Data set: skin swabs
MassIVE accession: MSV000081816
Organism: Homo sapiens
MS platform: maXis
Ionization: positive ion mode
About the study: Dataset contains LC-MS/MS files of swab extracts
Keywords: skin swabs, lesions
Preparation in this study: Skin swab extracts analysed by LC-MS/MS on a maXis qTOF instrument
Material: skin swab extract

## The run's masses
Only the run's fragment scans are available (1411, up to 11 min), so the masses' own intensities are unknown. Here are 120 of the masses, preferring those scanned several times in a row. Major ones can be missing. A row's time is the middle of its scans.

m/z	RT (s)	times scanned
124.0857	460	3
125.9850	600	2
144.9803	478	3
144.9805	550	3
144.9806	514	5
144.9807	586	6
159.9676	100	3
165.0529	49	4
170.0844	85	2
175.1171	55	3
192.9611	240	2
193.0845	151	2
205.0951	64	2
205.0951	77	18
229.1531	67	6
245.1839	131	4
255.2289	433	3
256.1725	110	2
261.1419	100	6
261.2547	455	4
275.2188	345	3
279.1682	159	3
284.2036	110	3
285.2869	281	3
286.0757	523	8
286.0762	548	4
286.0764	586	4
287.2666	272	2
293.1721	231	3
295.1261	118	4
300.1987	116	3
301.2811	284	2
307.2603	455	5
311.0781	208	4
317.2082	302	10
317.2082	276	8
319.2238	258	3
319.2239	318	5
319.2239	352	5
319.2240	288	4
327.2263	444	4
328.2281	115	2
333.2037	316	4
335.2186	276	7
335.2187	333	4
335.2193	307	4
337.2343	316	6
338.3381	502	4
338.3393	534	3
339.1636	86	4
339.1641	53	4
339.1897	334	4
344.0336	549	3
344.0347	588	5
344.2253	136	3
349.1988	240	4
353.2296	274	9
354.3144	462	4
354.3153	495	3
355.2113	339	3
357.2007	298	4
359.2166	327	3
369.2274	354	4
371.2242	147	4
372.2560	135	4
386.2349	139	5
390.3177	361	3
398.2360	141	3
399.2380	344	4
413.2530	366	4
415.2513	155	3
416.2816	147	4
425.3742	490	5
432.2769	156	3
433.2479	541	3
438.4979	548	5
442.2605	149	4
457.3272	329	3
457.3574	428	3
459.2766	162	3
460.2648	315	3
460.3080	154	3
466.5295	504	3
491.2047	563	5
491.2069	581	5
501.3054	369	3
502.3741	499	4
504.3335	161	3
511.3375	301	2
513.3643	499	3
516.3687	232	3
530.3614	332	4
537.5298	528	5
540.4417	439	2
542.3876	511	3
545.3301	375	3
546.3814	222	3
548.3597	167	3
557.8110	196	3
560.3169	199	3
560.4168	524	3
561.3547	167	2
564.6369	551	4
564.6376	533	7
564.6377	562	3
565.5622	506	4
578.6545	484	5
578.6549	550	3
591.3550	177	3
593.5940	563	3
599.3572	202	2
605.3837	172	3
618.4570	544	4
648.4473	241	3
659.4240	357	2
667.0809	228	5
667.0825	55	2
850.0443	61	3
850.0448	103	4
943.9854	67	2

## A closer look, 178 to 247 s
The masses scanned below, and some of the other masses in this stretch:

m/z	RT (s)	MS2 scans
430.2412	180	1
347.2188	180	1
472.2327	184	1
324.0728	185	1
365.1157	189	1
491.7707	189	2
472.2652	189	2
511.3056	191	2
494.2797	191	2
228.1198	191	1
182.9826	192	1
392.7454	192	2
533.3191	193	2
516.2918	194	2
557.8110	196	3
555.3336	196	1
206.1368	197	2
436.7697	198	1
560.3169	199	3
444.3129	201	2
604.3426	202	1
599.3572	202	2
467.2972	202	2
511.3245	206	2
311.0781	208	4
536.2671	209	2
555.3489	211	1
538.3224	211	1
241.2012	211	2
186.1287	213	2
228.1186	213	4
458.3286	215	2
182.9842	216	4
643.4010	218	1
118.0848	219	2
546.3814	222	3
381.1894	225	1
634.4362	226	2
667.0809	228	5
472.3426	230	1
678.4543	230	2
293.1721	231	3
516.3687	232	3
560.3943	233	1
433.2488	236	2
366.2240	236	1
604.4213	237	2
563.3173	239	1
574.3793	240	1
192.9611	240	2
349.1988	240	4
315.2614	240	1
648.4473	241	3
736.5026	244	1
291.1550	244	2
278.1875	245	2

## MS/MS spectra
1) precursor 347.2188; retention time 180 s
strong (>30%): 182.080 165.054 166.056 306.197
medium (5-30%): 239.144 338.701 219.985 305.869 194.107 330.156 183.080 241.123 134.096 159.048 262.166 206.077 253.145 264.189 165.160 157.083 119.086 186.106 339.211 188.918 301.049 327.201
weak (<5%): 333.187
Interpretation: [M+H]+ of C16H30N2O6; best candidate, uncertain: CCCCCCCC(=O)NCCN(CCOCC(=O)O)CC(=O)O. This scan alone may not settle the call.
Chance of each structure for C16H30N2O6 [M+H]+:
- CCCCCCCC(=O)NCCN(CCOCC(=O)O)CC(=O)O 0.58
- other 0.42

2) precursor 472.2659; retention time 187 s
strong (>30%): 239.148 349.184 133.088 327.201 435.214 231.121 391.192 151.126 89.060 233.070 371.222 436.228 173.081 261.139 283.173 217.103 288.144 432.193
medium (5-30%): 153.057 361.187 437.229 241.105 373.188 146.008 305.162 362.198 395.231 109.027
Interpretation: Neutral losses: H2O + NH3 to 437.229. Fragments with one fitting formula: 89.060 C4H9O2+. Often a marker: 89.060 (polyethylene glycol unit); isomers are possible. Formula: undetermined. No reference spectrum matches.

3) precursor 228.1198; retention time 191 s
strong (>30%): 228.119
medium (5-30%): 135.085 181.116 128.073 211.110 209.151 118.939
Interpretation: Ion formula C9H19NNaO4+; adduct and structure open. Another ion of the same compound would help confirm this.

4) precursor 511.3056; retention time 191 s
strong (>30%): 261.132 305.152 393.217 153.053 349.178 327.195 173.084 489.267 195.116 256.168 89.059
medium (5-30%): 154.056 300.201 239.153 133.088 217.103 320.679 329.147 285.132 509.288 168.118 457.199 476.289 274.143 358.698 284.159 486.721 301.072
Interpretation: Fragments with one fitting formula: 89.059 C4H9O2+. Often a marker: 89.059 (polyethylene glycol unit); isomers are possible. Formula: undetermined. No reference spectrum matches.

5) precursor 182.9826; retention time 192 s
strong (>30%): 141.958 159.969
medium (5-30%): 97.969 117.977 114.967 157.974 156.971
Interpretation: Likely inorganic or metal-containing ion.

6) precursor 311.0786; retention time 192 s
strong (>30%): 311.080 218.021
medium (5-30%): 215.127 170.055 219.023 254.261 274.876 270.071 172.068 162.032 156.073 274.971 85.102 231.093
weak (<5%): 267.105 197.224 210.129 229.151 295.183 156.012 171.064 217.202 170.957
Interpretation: [M+H]+ of C12H14N4O4S; a weak lead is Sulfadimethoxine, COc1cc(NS(=O)(=O)c2ccc(N)cc2)nc(OC)n1 or something close to it.
Chance of each structure for C12H14N4O4S [M+H]+:
- Sulfadimethoxine, COc1cc(NS(=O)(=O)c2ccc(N)cc2)nc(OC)n1 0.43
- other 0.57

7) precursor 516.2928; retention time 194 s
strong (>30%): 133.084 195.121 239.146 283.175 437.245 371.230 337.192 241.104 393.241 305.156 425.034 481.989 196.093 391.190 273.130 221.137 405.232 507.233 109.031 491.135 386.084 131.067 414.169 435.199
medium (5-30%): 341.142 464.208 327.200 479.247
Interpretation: Formula candidates: C29H42NO7+, score 0.15. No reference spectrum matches.

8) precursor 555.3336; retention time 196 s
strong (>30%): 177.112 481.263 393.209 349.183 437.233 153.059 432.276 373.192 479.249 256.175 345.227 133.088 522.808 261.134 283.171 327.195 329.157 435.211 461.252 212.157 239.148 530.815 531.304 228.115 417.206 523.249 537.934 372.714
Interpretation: Formula: undetermined. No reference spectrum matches.

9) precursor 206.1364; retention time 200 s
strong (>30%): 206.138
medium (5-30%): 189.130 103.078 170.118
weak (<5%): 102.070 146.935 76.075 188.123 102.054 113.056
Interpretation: Tentative composition C9H20NO4+.

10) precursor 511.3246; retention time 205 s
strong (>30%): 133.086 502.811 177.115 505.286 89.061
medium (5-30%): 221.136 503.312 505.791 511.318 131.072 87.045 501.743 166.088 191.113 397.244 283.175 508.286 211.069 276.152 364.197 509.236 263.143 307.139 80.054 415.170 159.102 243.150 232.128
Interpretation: Fragments with one fitting formula: 89.061 C4H9O2+, 87.045 C4H7O2+. Often a marker: 89.061 (polyethylene glycol unit); isomers are possible. Formula: undetermined. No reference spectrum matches.

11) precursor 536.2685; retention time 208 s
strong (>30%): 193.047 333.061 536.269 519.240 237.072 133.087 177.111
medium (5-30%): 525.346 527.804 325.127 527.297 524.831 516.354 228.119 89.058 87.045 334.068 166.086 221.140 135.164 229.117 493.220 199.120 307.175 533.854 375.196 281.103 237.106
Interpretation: Neutral losses: NH3 to 519.240. Ion formula C24H42NO12+; adduct and structure open. This scan alone may not settle the call.

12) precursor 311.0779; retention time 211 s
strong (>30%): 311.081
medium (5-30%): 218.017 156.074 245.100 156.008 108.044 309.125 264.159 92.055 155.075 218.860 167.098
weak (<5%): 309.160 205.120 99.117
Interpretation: Sulfadimethoxine, COc1cc(NS(=O)(=O)c2ccc(N)cc2)nc(OC)n1 or a close isomer (C12H14N4O4S, [M+H]+).

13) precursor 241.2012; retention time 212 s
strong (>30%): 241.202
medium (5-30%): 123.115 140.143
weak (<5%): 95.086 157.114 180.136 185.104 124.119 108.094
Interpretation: Fragments with one fitting formula: 140.143 C9H18N+, 95.086 C7H11+. Formula candidates: C12H25N4O+, score 0.37. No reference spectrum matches.

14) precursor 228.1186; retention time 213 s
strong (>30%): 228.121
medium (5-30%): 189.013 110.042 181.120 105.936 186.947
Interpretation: Tentative composition C9H19NNaO4+. Another ion of the same compound would help confirm this.

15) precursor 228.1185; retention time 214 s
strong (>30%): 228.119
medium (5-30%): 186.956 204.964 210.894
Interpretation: Tentative composition C9H19NNaO4+. Another ion of the same compound would help confirm this.

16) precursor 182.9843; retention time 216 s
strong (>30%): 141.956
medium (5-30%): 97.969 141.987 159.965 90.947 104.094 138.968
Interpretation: Likely iron adduct ion: FeC5H7N2O2+.

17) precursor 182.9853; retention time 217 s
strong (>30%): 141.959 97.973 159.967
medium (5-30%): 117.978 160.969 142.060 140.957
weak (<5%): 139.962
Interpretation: Likely iron adduct ion: FeC5H7N2O2+.

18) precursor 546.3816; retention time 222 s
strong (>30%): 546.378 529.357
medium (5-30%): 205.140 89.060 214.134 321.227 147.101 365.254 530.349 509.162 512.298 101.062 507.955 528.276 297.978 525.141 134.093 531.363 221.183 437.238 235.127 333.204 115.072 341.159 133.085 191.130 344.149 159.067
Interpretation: Neutral losses: NH3 to 529.357. Fragments with one fitting formula: 89.060 C4H9O2+. Often a marker: 89.060 (polyethylene glycol unit); isomers are possible. Formula: undetermined. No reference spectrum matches.

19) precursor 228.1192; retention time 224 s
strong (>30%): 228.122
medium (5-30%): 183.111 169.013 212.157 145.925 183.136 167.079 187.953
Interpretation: Ion formula C9H19NNaO4+; adduct and structure open. Another ion of the same compound would help confirm this.

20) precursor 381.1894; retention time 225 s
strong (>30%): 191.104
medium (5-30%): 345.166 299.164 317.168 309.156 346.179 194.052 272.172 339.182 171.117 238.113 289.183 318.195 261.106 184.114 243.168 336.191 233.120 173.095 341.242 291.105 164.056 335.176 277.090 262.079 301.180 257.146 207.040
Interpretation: Neutral losses: 2 H2O to 345.166, C2H2O to 339.182. Formula: undetermined. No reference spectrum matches.

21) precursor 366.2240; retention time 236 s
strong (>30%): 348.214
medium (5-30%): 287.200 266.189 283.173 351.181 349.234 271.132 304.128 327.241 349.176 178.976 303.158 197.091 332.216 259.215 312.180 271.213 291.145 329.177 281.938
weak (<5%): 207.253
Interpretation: Neutral losses: H2O to 348.214. Formula candidates: C18H33NNaO5+, score 0.52. Top candidate: [M+Na]+ of C18H33NO5. Assuming C18H33NNaO5+: assigned product ions: 348.214 C18H31NNaO4+, 287.200 C17H28NaO2+. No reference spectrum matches.

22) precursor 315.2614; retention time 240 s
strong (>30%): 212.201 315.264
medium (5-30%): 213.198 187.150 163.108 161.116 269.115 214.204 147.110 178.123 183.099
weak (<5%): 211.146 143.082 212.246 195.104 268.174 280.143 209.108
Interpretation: Ion formula C17H35N2O3+; adduct and structure open.
Chance of each structure for C17H34N2O3 [M+H]+:
- 2-[3-(decanoylamino)propyl-dimethylazaniumyl]acetate, CCCCCCCCCC(=O)NCCC[N+](C)(C)CC(=O)[O-] 0.52
- other 0.48

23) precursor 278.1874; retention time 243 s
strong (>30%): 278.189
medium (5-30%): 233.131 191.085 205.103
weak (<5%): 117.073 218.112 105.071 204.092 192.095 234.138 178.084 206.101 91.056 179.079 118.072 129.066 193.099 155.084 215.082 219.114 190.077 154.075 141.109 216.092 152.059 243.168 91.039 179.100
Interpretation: Peaks explained: 233.131 C18H17+, 191.085 C15H11+. Ion formula C20H24N+; adduct and structure open.

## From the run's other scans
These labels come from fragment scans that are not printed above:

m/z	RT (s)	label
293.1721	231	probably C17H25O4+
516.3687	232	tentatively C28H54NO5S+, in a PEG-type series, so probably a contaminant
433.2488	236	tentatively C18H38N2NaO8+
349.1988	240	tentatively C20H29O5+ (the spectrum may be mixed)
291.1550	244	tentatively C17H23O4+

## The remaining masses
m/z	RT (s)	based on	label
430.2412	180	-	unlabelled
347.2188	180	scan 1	tentatively CCCCCCCC(=O)NCCN(CCOCC(=O)O)CC(=O)O, C16H30N2O6 [M+H]+
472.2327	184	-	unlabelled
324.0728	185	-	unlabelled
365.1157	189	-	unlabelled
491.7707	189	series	likely an ethoxylated polymer, one of a series 44.026 Da apart in neutral mass
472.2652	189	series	likely an ethoxylated polymer, one of a series 44.026 Da apart in neutral mass
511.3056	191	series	likely an ethoxylated polymer, one of a series 44.026 Da apart in neutral mass
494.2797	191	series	likely an ethoxylated polymer, one of a series 44.026 Da apart in neutral mass
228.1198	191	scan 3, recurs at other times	probably C9H19NNaO4+ (perhaps background, or a peak's tail)
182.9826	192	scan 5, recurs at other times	probably an inorganic or metal-containing ion (perhaps background, or a peak's tail)
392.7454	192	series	likely an ethoxylated polymer, one of a series 44.026 Da apart in neutral mass
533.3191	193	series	likely an ethoxylated polymer, one of a series 44.026 Da apart in neutral mass
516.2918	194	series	likely an ethoxylated polymer, one of a series 44.026 Da apart in neutral mass
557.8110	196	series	likely an ethoxylated polymer, one of a series 44.026 Da apart in neutral mass
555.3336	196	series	likely an ethoxylated polymer, one of a series 44.026 Da apart in neutral mass
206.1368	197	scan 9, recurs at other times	tentatively C9H20NO4+ (perhaps background, or a peak's tail)
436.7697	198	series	likely an ethoxylated polymer, one of a series 44.026 Da apart in neutral mass
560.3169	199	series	likely an ethoxylated polymer, one of a series 44.026 Da apart in neutral mass
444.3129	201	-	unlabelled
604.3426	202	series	likely an ethoxylated polymer, one of a series 44.026 Da apart in neutral mass
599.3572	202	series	likely an ethoxylated polymer, one of a series 44.026 Da apart in neutral mass
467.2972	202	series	likely an ethoxylated polymer, one of a series 44.026 Da apart in neutral mass
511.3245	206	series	likely an ethoxylated polymer, one of a series 44.026 Da apart in neutral mass
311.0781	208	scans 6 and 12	likely Sulfadimethoxine or an isomer, C12H14N4O4S [M+H]+, often an added standard
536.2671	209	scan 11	probably C24H42NO12+
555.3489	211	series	likely an ethoxylated polymer, one of a series 44.026 Da apart in neutral mass
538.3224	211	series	likely an ethoxylated polymer, one of a series 44.026 Da apart in neutral mass
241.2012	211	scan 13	unlabelled
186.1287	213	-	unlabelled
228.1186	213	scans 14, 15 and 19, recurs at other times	tentatively C9H19NNaO4+ (perhaps background, or a peak's tail)
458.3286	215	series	likely an ethoxylated polymer, one of a series 44.026 Da apart in neutral mass
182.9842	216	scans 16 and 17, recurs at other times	probably an iron adduct ion (perhaps background, or a peak's tail)
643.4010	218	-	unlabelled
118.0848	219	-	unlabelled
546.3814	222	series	likely an ethoxylated polymer, one of a series 44.026 Da apart in neutral mass
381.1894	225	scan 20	unlabelled
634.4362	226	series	likely an ethoxylated polymer, one of a series 44.026 Da apart in neutral mass
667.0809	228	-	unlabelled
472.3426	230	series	likely an ethoxylated polymer, one of a series 44.026 Da apart in neutral mass
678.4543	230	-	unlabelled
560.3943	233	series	likely an ethoxylated polymer, one of a series 44.026 Da apart in neutral mass
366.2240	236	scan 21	unlabelled
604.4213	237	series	likely an ethoxylated polymer, one of a series 44.026 Da apart in neutral mass
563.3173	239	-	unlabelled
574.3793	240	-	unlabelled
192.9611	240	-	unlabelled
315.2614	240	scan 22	C17H35N2O3+
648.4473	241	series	likely an ethoxylated polymer, one of a series 44.026 Da apart in neutral mass
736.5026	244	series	likely an ethoxylated polymer, one of a series 44.026 Da apart in neutral mass
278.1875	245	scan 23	C20H24N+